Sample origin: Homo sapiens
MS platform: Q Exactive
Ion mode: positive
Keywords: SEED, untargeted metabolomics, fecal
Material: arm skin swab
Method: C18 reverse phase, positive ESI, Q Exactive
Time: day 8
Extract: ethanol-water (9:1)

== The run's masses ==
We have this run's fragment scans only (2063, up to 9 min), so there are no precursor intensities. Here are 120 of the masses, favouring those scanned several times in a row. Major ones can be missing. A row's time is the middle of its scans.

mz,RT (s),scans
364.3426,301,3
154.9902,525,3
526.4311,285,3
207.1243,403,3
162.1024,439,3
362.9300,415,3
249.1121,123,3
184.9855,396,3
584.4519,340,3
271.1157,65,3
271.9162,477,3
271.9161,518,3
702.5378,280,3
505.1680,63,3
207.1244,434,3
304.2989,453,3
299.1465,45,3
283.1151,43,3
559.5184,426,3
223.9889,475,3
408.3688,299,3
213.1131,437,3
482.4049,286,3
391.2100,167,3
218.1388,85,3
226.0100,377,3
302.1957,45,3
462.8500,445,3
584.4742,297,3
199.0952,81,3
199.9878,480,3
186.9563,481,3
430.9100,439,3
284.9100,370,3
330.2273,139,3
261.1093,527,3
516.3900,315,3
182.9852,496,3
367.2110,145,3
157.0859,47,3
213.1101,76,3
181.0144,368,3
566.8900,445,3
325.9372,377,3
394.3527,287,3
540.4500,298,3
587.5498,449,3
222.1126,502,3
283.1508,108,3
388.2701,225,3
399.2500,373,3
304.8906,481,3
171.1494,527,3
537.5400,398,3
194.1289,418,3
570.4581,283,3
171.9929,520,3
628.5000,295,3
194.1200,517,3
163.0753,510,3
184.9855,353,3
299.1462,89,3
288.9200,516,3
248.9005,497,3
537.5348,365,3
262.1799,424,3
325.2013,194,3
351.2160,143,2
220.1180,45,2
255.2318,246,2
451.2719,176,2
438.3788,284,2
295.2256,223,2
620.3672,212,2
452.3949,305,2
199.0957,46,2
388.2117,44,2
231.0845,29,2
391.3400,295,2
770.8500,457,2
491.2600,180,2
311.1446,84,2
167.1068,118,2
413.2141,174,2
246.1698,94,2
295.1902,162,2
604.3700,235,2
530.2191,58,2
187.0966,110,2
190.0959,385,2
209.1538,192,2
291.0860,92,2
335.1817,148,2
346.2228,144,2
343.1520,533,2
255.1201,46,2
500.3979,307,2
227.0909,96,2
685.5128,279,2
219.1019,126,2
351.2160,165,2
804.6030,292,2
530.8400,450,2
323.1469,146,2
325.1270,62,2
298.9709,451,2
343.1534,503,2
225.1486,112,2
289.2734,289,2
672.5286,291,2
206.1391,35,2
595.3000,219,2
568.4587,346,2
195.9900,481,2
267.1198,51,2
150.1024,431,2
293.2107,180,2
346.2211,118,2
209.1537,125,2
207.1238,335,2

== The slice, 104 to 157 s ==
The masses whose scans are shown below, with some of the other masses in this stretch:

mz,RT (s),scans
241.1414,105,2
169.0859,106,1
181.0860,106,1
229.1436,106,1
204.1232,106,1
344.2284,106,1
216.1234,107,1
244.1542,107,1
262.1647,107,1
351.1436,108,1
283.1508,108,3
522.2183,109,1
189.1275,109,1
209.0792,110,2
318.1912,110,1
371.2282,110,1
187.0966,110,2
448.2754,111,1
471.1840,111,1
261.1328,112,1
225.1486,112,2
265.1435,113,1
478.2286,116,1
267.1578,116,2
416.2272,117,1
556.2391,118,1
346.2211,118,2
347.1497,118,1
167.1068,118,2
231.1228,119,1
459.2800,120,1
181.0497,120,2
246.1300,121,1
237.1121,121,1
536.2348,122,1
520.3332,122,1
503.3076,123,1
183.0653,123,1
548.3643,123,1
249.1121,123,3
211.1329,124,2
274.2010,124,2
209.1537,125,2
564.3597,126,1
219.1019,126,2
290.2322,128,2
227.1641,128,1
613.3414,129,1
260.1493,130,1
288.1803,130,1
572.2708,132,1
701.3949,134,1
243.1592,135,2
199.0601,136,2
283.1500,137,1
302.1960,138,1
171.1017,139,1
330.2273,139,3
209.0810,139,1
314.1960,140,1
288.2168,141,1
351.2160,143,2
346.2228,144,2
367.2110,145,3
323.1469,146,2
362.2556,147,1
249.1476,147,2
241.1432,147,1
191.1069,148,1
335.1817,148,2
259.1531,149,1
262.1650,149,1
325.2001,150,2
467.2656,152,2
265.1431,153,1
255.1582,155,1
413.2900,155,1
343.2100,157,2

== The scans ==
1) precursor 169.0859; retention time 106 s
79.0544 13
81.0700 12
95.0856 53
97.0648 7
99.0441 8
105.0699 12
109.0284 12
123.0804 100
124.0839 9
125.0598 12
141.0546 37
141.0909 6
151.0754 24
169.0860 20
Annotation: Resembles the [M+H]+ spectrum of Terrein (CCCC1CC(=O)C(=O)C1=O, m/z 155.0703); the precursor differs by +CH2. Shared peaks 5, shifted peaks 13. Formula C9H12O3, [M+H]+. The link is tentative.
Fragment ions:
  m/z 79.0544 C6H7+ (C3H6O3 lost)
  m/z 81.0700 C6H9+ (C3H4O3 lost)
  m/z 95.0856 C7H11+ (C2H2O3 lost)
  m/z 97.0648 C6H9O+ (C3H4O2 lost)
  m/z 99.0441 C5H7O2+ (C4H6O lost)
  m/z 105.0699 C8H9+ (CH2O2 + H2O lost)
  m/z 109.0284 C6H5O2+ (C3H8O lost)
  m/z 125.0598 C7H9O2+ (C2H4O lost)
  m/z 141.0909 C8H13O2+ (CO lost)
  m/z 151.0754 C9H11O2+ (H2O lost)
  m/z 169.0860 C9H13O3+ (precursor)

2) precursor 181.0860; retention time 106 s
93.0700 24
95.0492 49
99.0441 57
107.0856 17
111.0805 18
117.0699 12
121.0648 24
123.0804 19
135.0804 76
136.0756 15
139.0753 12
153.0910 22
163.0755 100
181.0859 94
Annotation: Ion formula C10H13O3+; adduct and structure open. (p = 1.00).
Fragment ions:
  m/z 93.0700 C7H9+ (C3H4O3 lost)
  m/z 95.0492 C6H7O+ (C4H6O2 lost)
  m/z 99.0441 C5H7O2+ (C5H6O lost)
  m/z 107.0856 C8H11+ (C2H2O3 lost)
  m/z 111.0805 C7H11O+ (C3H2O2 lost)
  m/z 117.0699 C9H9+ (CH2O2 + H2O lost)
  m/z 121.0648 C8H9O+ (C2H4O2 lost)
  m/z 135.0804 C9H11O+ (CH2O2 lost)
  m/z 139.0753 C8H11O2+ (C2H2O lost)
  m/z 153.0910 C9H13O2+ (CO lost)
  m/z 163.0755 C10H11O2+ (H2O lost)
  m/z 181.0859 C10H13O3+ (precursor)

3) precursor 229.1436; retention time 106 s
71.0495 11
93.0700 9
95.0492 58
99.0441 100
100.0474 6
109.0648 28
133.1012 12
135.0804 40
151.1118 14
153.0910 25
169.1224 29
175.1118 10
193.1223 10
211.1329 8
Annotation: C12H21O4+; most likely C12H20O4 as [M+H]+. No structure assigned. (p = 0.96).
Fragment ions:
  m/z 71.0495 C4H7O+
  m/z 93.0700 C7H9+
  m/z 95.0492 C6H7O+
  m/z 99.0441 C5H7O2+
  m/z 109.0648 C7H9O+
  m/z 133.1012 C10H13+
  m/z 135.0804 C9H11O+
  m/z 151.1118 C10H15O+ (C2H6O3 lost)
  m/z 153.0910 C9H13O2+ (C3H8O2 lost)
  m/z 169.1224 C10H17O2+ (C2H4O2 lost)
  m/z 175.1118 C12H15O+ (3 H2O lost)
  m/z 193.1223 C12H17O2+ (2 H2O lost)
  m/z 211.1329 C12H19O3+ (H2O lost)

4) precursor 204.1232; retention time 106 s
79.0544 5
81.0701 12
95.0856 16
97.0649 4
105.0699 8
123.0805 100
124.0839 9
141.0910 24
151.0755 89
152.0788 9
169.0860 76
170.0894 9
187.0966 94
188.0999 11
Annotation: Ion formula C9H18NO4+; adduct and structure open. (p = 1.00).
Fragment ions:
  m/z 79.0544 C6H7+
  m/z 81.0701 C6H9+
  m/z 95.0856 C7H11+
  m/z 105.0699 C8H9+
  m/z 141.0910 C8H13O2+ (CH5NO2 lost)
  m/z 151.0755 C9H11O2+ (2 H2O + NH3 lost)
  m/z 169.0860 C9H13O3+ (H2O + NH3 lost)
  m/z 187.0966 C9H15O4+ (NH3 lost)

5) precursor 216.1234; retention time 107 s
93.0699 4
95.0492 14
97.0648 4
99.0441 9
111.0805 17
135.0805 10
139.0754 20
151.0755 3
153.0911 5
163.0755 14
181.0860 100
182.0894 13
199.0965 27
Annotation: C10H18NO4+; most likely C10H14O4 as [M+NH4]+. No structure assigned. (p = 0.97).
Structure candidates for C10H14O4 [M+NH4]+, most likely first:
  0.15 1-(2-methyl-5-oxooxolan-2-yl)pentane-1,4-dione, CC(=O)CCC(=O)C1(C)CCC(=O)O1
  0.03 5-methyl-5-[(5-oxooxolan-2-yl)methyl]oxolan-2-one, CC1(CC2CCC(=O)O2)CCC(=O)O1
  0.82 not listed
Fragment ions:
  m/z 95.0492 C6H7O+
  m/z 97.0648 C6H9O+
  m/z 99.0441 C5H7O2+
  m/z 111.0805 C7H11O+
  m/z 135.0805 C9H11O+
  m/z 139.0754 C8H11O2+ (C2H7NO2 lost)
  m/z 153.0911 C9H13O2+ (CH5NO2 lost)
  m/z 163.0755 C10H11O2+ (2 H2O + NH3 lost)
  m/z 181.0860 C10H13O3+ (H2O + NH3 lost)
  m/z 199.0965 C10H15O4+ (NH3 lost)

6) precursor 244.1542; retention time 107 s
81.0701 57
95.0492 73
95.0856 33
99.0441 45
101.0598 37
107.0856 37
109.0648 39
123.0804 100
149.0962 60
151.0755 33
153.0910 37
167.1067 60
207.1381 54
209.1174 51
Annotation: Ion formula C12H22NO4+; adduct and structure open. (p = 0.99).
Fragment ions:
  m/z 81.0701 C6H9+
  m/z 95.0492 C6H7O+
  m/z 95.0856 C7H11+
  m/z 99.0441 C5H7O2+
  m/z 101.0598 C5H9O2+
  m/z 107.0856 C8H11+
  m/z 109.0648 C7H9O+
  m/z 149.0962 C10H13O+
  m/z 151.0755 C9H11O2+
  m/z 153.0910 C9H13O2+ (C3H9NO2 lost)
  m/z 167.1067 C10H15O2+ (C2H7NO2 lost)
  m/z 209.1174 C12H17O3+ (H2O + NH3 lost)

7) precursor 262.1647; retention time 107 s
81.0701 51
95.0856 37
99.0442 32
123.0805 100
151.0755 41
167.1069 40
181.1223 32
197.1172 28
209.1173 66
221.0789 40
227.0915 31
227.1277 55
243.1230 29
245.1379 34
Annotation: C12H24NO5+; most likely C12H20O5 as [M+NH4]+. No structure assigned. (p = 0.95).
Fragment ions:
  m/z 81.0701 C6H9+
  m/z 95.0856 C7H11+
  m/z 99.0442 C5H7O2+
  m/z 151.0755 C9H11O2+
  m/z 167.1069 C10H15O2+
  m/z 181.1223 C11H17O2+
  m/z 197.1172 C11H17O3+
  m/z 209.1173 C12H17O3+ (2 H2O + NH3 lost)
  m/z 227.1277 C12H19O4+ (H2O + NH3 lost)
  m/z 245.1379 C12H21O5+ (NH3 lost)

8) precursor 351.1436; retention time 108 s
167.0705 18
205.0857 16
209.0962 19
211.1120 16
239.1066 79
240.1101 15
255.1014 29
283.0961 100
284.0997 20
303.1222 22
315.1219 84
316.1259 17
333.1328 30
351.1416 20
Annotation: Ion C18H23O7+; neutral C18H22O7, RDBE 8; structure open.
Fragment ions:
  m/z 167.0705 C9H11O3+
  m/z 205.0857 C12H13O3+
  m/z 209.0962 C15H13O+
  m/z 211.1120 C15H15O+
  m/z 239.1066 C16H15O2+
  m/z 255.1014 C16H15O3+
  m/z 283.0961 C17H15O4+
  m/z 303.1222 C17H19O5+ (CH4O2 lost)
  m/z 315.1219 C18H19O5+ (2 H2O lost)
  m/z 333.1328 C18H21O6+ (H2O lost)
  m/z 351.1416 C18H23O7+ (precursor)

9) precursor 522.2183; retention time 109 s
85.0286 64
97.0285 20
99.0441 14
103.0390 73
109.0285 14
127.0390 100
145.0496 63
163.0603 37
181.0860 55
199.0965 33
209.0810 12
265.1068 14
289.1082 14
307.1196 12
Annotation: C22H36NO13+; most likely C22H32O13 as [M+NH4]+. No structure assigned. (p = 0.99).
Fragment ions:
  m/z 85.0286 C4H5O2+
  m/z 97.0285 C5H5O2+
  m/z 99.0441 C5H7O2+
  m/z 103.0390 C4H7O3+
  m/z 109.0285 C6H5O2+
  m/z 127.0390 C6H7O3+
  m/z 145.0496 C6H9O4+
  m/z 163.0603 C6H11O5+
  m/z 181.0860 C10H13O3+
  m/z 199.0965 C10H15O4+
  m/z 209.0810 C11H13O4+
  m/z 265.1068 C14H17O5+

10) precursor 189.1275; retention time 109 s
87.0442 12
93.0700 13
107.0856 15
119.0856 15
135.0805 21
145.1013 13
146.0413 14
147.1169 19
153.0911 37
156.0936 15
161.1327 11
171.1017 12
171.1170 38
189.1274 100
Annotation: Ion formula C13H17O+; adduct and structure open. (p = 0.99).
Fragment ions:
  m/z 93.0700 C7H9+ (C6H8O lost)
  m/z 107.0856 C8H11+ (C5H6O lost)
  m/z 119.0856 C9H11+ (C4H6O lost)
  m/z 135.0805 C9H11O+ (C4H6 lost)
  m/z 145.1013 C11H13+ (C2H4O lost)
  m/z 147.1169 C11H15+ (C2H2O lost)
  m/z 156.0936 C12H12+•
  m/z 161.1327 C12H17+ (CO lost)
  m/z 171.1170 C13H15+ (H2O lost)
  m/z 189.1274 C13H17O+ (precursor)

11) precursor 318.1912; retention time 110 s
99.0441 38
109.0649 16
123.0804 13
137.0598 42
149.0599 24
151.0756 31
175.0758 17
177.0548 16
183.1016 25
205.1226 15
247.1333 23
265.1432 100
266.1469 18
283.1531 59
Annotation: C15H28NO6+; most likely C15H24O6 as [M+NH4]+. No structure assigned. (p = 0.96).
Fragment ions:
  m/z 99.0441 C5H7O2+
  m/z 109.0649 C7H9O+
  m/z 137.0598 C8H9O2+
  m/z 149.0599 C9H9O2+
  m/z 151.0756 C9H11O2+
  m/z 183.1016 C10H15O3+
  m/z 205.1226 C13H17O2+
  m/z 247.1333 C15H19O3+
  m/z 265.1432 C15H21O4+ (2 H2O + NH3 lost)
  m/z 283.1531 C15H23O5+ (H2O + NH3 lost)

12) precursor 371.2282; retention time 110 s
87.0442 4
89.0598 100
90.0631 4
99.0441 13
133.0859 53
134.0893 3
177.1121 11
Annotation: Octaethylene glycol, OCCOCCOCCOCCOCCOCCOCCOCCO; C16H34O9, [M+H]+. No standard was run. (p = 0.91). Class: Organooxygen compounds.
Structure candidates for C16H34O9 [M+H]+, most likely first:
  0.91 Octaethylene glycol, OCCOCCOCCOCCOCCOCCOCCOCCO
  0.09 not listed
Fragment ions:
  m/z 89.0598 C4H9O2+ from *CCOCCO
  m/z 99.0441 C5H7O2+
  m/z 133.0859 C6H13O3+ from *CCOCCOCCO
  m/z 177.1121 C8H17O4+ from *CCOCCOCCOCCO

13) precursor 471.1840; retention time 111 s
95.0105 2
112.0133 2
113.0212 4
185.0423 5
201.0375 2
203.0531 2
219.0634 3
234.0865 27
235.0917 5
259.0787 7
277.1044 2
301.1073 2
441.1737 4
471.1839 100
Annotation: C20H32NaO11+; most likely C20H32O11 as [M+Na]+. No structure assigned. (p = 0.98). Class: Benzene and substituted derivatives.
Structure candidates for C20H32O11 [M+Na]+, most likely first:
  0.19 COc1cc(CCCO)cc(OC)c1OC(CO)COC1OC(CO)C(O)C(O)C1O (in silico)
  0.13 COc1cc(OC(CO)COC2OC(CO)C(O)C(O)C2O)c(OC)cc1CCCO
  0.68 not listed
Fragment ions:
  m/z 95.0105 C3H4NaO2+
  m/z 113.0212 C3H6NaO3+
  m/z 185.0423 C6H10NaO5+
  m/z 201.0375 C6H10NaO6+
  m/z 203.0531 C6H12NaO6+
  m/z 219.0634 C10H12NaO4+
  m/z 234.0865 C11H15NaO4+•
  m/z 259.0787 C9H16NaO7+
  m/z 277.1044 C13H18NaO5+
  m/z 301.1073 C17H17O5+
  m/z 441.1737 C19H30NaO10+ (CH2O lost)
  m/z 471.1839 C20H32NaO11+ (precursor)

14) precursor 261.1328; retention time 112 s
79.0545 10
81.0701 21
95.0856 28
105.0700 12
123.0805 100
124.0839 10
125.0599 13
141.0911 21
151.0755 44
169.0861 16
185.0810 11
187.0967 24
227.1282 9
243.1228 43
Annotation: C12H21O6+; most likely C12H20O6 as [M+H]+. No structure assigned. (p = 0.81).
Fragment ions:
  m/z 79.0545 C6H7+
  m/z 81.0701 C6H9+
  m/z 95.0856 C7H11+
  m/z 105.0700 C8H9+
  m/z 125.0599 C7H9O2+
  m/z 141.0911 C8H13O2+
  m/z 151.0755 C9H11O2+
  m/z 169.0861 C9H13O3+ (C3H8O3 lost)
  m/z 185.0810 C9H13O4+ (C3H8O2 lost)
  m/z 187.0967 C9H15O4+ (C3H6O2 lost)
  m/z 243.1228 C12H19O5+ (H2O lost)

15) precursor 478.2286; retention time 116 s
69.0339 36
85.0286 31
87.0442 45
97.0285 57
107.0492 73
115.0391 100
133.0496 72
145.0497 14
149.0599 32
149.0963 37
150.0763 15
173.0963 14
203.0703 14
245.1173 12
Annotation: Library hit: c1cc(CCC(C)OC2OC(COC3OCC(O)(CO)C3O)C(O)C(O)C2O)ccc1O; C21H32O11; [M+NH4]+. No standard was run, so an isomer is possible. (Lipids and lipid-like molecules / Fatty Acyls).
Fragment ions:
  m/z 69.0339 C4H5O+
  m/z 85.0286 C4H5O2+
  m/z 87.0442 C4H7O2+
  m/z 97.0285 C5H5O2+
  m/z 107.0492 C7H7O+
  m/z 115.0391 C5H7O3+
  m/z 133.0496 C5H9O4+
  m/z 145.0497 C6H9O4+
  m/z 149.0599 C9H9O2+
  m/z 149.0963 C10H13O+
  m/z 150.0763 C5H12NO4+
  m/z 173.0963 C12H13O+
  m/z 203.0703 C12H11O3+
  m/z 245.1173 C15H17O3+

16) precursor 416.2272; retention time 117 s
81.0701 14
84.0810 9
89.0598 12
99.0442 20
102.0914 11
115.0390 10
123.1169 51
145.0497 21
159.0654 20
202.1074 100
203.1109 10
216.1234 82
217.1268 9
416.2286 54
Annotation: C20H34NO8+; most likely C20H33NO8 as [M+H]+. No structure assigned. (p = 0.96).
Fragment ions:
  m/z 81.0701 C6H9+
  m/z 84.0810 C5H10N+
  m/z 89.0598 C4H9O2+
  m/z 99.0442 C5H7O2+
  m/z 102.0914 C5H12NO+
  m/z 115.0390 C5H7O3+
  m/z 123.1169 C9H15+
  m/z 145.0497 C6H9O4+
  m/z 159.0654 C7H11O4+
  m/z 202.1074 C9H16NO4+
  m/z 216.1234 C10H18NO4+
  m/z 416.2286 C20H34NO8+ (precursor)

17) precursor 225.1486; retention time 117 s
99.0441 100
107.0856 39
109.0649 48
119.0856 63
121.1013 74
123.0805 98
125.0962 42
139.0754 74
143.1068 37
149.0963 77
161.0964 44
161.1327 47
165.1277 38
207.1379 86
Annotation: Ion formula C13H21O3+; adduct and structure open. (p = 1.00).
Fragment ions:
  m/z 99.0441 C5H7O2+
  m/z 107.0856 C8H11+
  m/z 109.0649 C7H9O+
  m/z 119.0856 C9H11+
  m/z 139.0754 C8H11O2+ (C5H10O lost)
  m/z 143.1068 C8H15O2+ (C5H6O lost)
  m/z 149.0963 C10H13O+ (C3H8O2 lost)
  m/z 161.0964 C11H13O+
  m/z 161.1327 C12H17+ (CH2O2 + H2O lost)
  m/z 165.1277 C11H17O+ (C2H4O2 lost)
  m/z 207.1379 C13H19O2+ (H2O lost)

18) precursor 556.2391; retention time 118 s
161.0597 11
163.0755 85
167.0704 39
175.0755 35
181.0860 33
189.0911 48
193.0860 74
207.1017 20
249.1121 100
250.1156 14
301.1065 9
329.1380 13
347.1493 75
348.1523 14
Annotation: C26H38NO12+; most likely C26H34O12 as [M+NH4]+. No structure assigned. (p = 0.99).
Fragment ions:
  m/z 161.0597 C10H9O2+
  m/z 163.0755 C10H11O2+
  m/z 167.0704 C9H11O3+
  m/z 175.0755 C11H11O2+
  m/z 181.0860 C10H13O3+
  m/z 189.0911 C12H13O2+
  m/z 193.0860 C11H13O3+
  m/z 207.1017 C12H15O3+
  m/z 249.1121 C14H17O4+
  m/z 301.1065 C17H17O5+
  m/z 329.1380 C19H21O5+
  m/z 347.1493 C19H23O6+

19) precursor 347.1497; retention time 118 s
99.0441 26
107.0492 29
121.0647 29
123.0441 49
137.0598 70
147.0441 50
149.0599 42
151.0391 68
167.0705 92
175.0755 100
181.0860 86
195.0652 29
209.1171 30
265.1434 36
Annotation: C19H23O6+; most likely C19H22O6 as [M+H]+. No structure assigned. (p = 0.90).
Fragment ions:
  m/z 99.0441 C5H7O2+
  m/z 107.0492 C7H7O+
  m/z 121.0647 C8H9O+
  m/z 123.0441 C7H7O2+
  m/z 137.0598 C8H9O2+
  m/z 147.0441 C9H7O2+
  m/z 149.0599 C9H9O2+
  m/z 151.0391 C8H7O3+
  m/z 167.0705 C9H11O3+
  m/z 175.0755 C11H11O2+
  m/z 181.0860 C10H13O3+
  m/z 195.0652 C10H11O4+
  m/z 209.1171 C12H17O3+
  m/z 265.1434 C15H21O4+ (C4H2O2 lost)

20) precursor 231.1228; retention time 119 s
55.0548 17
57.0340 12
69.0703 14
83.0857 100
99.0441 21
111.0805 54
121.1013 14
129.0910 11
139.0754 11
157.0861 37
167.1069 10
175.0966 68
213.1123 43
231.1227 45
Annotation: C11H19O5+; most likely C11H18O5 as [M+H]+. No structure assigned. (p = 0.89).
Structure candidates for C11H18O5 [M+H]+, most likely first:
  0.28 8-(oxiran-2-ylmethoxy)-8-oxooctanoic acid, O=C(O)CCCCCCC(=O)OCC1CO1
  0.72 not listed
Fragment ions:
  m/z 55.0548 C4H7+
  m/z 57.0340 C3H5O+
  m/z 69.0703 C5H9+
  m/z 83.0857 C6H11+
  m/z 99.0441 C5H7O2+
  m/z 111.0805 C7H11O+
  m/z 129.0910 C7H13O2+
  m/z 139.0754 C8H11O2+ (C3H8O3 lost)
  m/z 157.0861 C8H13O3+ (C3H6O2 lost)
  m/z 167.1069 C10H15O2+ (CH2O2 + H2O lost)
  m/z 175.0966 C8H15O4+ (C3H4O lost)
  m/z 213.1123 C11H17O4+ (H2O lost)
  m/z 231.1227 C11H19O5+ (precursor)

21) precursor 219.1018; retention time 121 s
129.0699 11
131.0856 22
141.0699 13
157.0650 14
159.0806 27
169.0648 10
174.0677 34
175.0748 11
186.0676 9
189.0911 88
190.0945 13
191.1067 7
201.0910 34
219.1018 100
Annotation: Ion formula C13H15O3+; adduct and structure open. (p = 1.00).
Fragment ions:
  m/z 129.0699 C10H9+ (C3H6O3 lost)
  m/z 131.0856 C10H11+ (C3H4O3 lost)
  m/z 141.0699 C11H9+ (C2H6O3 lost)
  m/z 157.0650 C11H9O+ (C2H6O2 lost)
  m/z 159.0806 C11H11O+ (C2H4O2 lost)
  m/z 169.0648 C12H9O+
  m/z 174.0677 C11H10O2+•
  m/z 175.0748 C11H11O2+ (C2H4O lost)
  m/z 186.0676 C12H10O2+•
  m/z 189.0911 C12H13O2+ (CH2O lost)
  m/z 191.1067 C12H15O2+ (CO lost)
  m/z 201.0910 C13H13O2+ (H2O lost)
  m/z 219.1018 C13H15O3+ (precursor)

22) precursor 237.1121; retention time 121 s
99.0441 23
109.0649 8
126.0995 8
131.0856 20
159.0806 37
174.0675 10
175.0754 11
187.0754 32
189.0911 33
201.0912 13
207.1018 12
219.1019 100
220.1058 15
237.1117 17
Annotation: Ion formula C13H17O4+; adduct and structure open. (p = 1.00).
Fragment ions:
  m/z 99.0441 C5H7O2+
  m/z 109.0649 C7H9O+
  m/z 131.0856 C10H11+
  m/z 159.0806 C11H11O+ (C2H6O3 lost)
  m/z 174.0675 C11H10O2+•
  m/z 175.0754 C11H11O2+ (C2H6O2 lost)
  m/z 187.0754 C12H11O2+
  m/z 189.0911 C12H13O2+ (CH4O2 lost)
  m/z 201.0912 C13H13O2+ (2 H2O lost)
  m/z 207.1018 C12H15O3+ (CH2O lost)
  m/z 219.1019 C13H15O3+ (H2O lost)
  m/z 237.1117 C13H17O4+ (precursor)

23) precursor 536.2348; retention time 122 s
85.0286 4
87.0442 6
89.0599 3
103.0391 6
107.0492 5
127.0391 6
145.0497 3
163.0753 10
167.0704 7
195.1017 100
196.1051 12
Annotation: C23H38NO13+; most likely C23H34O13 as [M+NH4]+. No structure assigned. (p = 1.00).
Fragment ions:
  m/z 85.0286 C4H5O2+
  m/z 87.0442 C4H7O2+
  m/z 103.0391 C4H7O3+
  m/z 107.0492 C7H7O+
  m/z 127.0391 C6H7O3+
  m/z 163.0753 C10H11O2+
  m/z 167.0704 C9H11O3+
  m/z 195.1017 C11H15O3+

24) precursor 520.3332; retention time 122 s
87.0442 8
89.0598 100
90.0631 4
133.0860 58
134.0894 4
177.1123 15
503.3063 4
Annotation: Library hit: undecaethylene glycol; C22H46O12; [M+NH4]+; O(CCOCCOCCOCCOCCO)CCOCCOCCOCCOCCOCCO. Compound class: Organooxygen compounds.
Fragment ions:
  m/z 87.0442 C4H7O2+
  m/z 89.0598 C4H9O2+ from *CCOCCO
  m/z 133.0860 C6H13O3+ from *CCOCCOCCO
  m/z 177.1123 C8H17O4+ from *CCOCCOCCOCCO
  m/z 503.3063 C22H47O12+ (NH3 lost)

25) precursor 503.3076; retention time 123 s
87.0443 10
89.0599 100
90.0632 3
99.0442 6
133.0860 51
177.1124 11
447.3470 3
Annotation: Comes out with scan 24, and together they fit one molecule, C22H46O12, as [M+NH4]+ there and [M+H]+ here. [M+H]+, C22H46O12, OCCOCCOCCOCCOCCOCCOCCOCCOCCOCCOCCO, undecaethylene glycol [level 2].
Fragment ions:
  m/z 87.0443 C4H7O2+
  m/z 89.0599 C4H9O2+ from *CCOCCO
  m/z 133.0860 C6H13O3+ from *CCOCCOCCO
  m/z 177.1124 C8H17O4+ from *CCOCCOCCOCCO

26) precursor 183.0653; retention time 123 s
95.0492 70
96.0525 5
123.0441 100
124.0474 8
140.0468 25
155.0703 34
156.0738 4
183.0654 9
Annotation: C9H11O4+; most likely C9H10O4 as [M+H]+. No structure assigned. (p = 0.97).
Structure candidates for C9H10O4 [M+H]+, most likely first:
  0.29 Syringaldehyde, COc1cc(C=O)cc(OC)c1O
  0.03 5-hydroxy-2,4-dimethoxybenzaldehyde, COc1cc(OC)c(C=O)cc1O
  0.03 4-hydroxy-2,5-dimethoxybenzaldehyde, COc1cc(C=O)c(OC)cc1O
  0.65 not listed
Fragment ions:
  m/z 95.0492 C6H7O+ (C3H4O3 lost)
  m/z 123.0441 C7H7O2+ (C2H4O2 lost)
  m/z 140.0468 C7H8O3+•
  m/z 155.0703 C8H11O3+ (CO lost)
  m/z 183.0654 C9H11O4+ (precursor)

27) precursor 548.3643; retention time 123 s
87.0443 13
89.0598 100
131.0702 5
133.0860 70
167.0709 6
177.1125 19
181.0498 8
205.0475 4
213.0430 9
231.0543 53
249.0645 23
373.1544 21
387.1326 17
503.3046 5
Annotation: C24H54NO12+; most likely C24H50O12 as [M+NH4]+. No structure assigned. (p = 0.94).
Fragment ions:
  m/z 87.0443 C4H7O2+
  m/z 89.0598 C4H9O2+
  m/z 131.0702 C6H11O3+
  m/z 133.0860 C6H13O3+
  m/z 167.0709 C9H11O3+
  m/z 177.1125 C8H17O4+
  m/z 181.0498 C9H9O4+
  m/z 503.3046 C22H47O12+ (C2H7N lost)

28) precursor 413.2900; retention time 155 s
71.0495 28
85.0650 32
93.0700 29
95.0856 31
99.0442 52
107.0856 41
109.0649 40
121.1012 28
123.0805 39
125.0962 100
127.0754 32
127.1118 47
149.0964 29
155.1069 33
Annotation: Ion formula probably C23H41O6+. (p = 0.64).
Fragment ions:
  m/z 71.0495 C4H7O+
  m/z 85.0650 C5H9O+
  m/z 93.0700 C7H9+
  m/z 95.0856 C7H11+
  m/z 99.0442 C5H7O2+
  m/z 107.0856 C8H11+
  m/z 109.0649 C7H9O+
  m/z 127.0754 C7H11O2+
  m/z 127.1118 C8H15O+
  m/z 149.0964 C10H13O+
  m/z 155.1069 C9H15O2+

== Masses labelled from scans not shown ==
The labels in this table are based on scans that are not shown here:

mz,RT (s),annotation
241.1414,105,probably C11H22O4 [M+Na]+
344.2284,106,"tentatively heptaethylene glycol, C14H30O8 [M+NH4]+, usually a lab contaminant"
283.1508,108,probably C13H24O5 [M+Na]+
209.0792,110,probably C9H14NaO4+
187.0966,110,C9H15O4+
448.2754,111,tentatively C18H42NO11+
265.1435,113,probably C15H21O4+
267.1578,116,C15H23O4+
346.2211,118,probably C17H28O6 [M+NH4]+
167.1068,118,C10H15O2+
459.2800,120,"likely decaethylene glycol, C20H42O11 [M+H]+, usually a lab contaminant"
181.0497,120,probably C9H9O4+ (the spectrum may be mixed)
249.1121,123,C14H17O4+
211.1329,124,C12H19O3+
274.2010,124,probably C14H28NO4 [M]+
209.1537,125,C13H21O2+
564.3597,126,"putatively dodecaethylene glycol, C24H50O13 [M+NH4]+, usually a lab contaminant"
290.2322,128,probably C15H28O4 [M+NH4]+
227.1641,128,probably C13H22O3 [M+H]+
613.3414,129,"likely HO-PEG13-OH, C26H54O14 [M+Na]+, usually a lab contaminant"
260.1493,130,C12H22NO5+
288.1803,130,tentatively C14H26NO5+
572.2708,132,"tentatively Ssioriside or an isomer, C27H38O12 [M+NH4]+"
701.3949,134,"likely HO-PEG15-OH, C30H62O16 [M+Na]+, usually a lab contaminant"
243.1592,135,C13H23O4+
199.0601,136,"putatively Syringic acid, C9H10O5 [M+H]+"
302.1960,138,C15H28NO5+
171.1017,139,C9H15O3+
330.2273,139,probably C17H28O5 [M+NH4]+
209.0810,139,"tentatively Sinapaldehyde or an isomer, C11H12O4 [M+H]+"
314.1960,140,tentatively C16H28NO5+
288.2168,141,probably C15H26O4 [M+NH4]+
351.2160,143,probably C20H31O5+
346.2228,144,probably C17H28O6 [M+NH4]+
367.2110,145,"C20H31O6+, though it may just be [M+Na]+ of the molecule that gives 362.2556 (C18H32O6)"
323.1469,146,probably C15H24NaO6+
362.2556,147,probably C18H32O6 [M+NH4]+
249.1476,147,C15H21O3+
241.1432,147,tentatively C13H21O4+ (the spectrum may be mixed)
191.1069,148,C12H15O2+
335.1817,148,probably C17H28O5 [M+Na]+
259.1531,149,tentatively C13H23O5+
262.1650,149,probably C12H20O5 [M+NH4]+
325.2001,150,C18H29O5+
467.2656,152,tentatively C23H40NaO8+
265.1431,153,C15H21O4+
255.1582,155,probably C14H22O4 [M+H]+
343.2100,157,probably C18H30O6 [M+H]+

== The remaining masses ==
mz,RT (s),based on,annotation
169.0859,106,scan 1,probably C9H12O3 [M+H]+
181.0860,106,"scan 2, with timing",probably [M+H-H2O]+ of the molecule that gives 216.1234 (C10H14O4)
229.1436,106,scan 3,probably C12H20O4 [M+H]+
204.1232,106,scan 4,C9H18NO4+
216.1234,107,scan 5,probably C10H14O4 [M+NH4]+
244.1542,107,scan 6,C12H22NO4+
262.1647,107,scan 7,probably C12H20O5 [M+NH4]+
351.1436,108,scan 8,C18H23O7+
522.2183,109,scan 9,probably C22H32O13 [M+NH4]+
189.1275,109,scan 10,C13H17O+
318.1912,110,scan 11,probably C15H24O6 [M+NH4]+
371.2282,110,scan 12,"Octaethylene glycol, C16H34O9 [M+H]+, usually a lab contaminant"
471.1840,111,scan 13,probably C20H32O11 [M+Na]+
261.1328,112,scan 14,probably C12H20O6 [M+H]+
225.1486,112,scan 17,C13H21O3+
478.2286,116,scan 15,"putatively CC(CCc1ccc(O)cc1)OC1OC(COC2OCC(O)(CO)C2O)C(O)C(O)C1O or an isomer, C21H32O11 [M+NH4]+"
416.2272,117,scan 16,probably C20H33NO8 [M+H]+
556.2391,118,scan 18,probably C26H34O12 [M+NH4]+
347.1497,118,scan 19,probably C19H22O6 [M+H]+
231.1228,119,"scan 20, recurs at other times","probably C11H18O5 [M+H]+ (perhaps background, or a peak's tail)"
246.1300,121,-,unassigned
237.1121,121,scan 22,C13H17O4+
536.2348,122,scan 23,probably C23H34O13 [M+NH4]+
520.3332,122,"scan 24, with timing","probably [M+NH4]+ of the molecule that gives 503.3076 (putatively undecaethylene glycol), usually a lab contaminant"
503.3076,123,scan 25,"putatively undecaethylene glycol, C22H46O12 [M+H]+, usually a lab contaminant"
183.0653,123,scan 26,probably C9H10O4 [M+H]+
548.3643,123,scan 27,"probably C24H50O12 [M+NH4]+, in a PEG-type series, so probably a contaminant"
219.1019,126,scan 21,C13H15O3+
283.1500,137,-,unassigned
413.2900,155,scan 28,tentatively C23H41O6+

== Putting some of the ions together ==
- At 107 s, 2 masses probably come from one molecule, C10H14O4: 216.1234 [M+NH4]+ and 181.0860 [M+H-H2O]+.
- At 123 s, 2 masses probably come from one molecule, putatively undecaethylene glycol (C22H46O12), usually a lab contaminant: 503.3076 [M+H]+ and 520.3332 [M+NH4]+.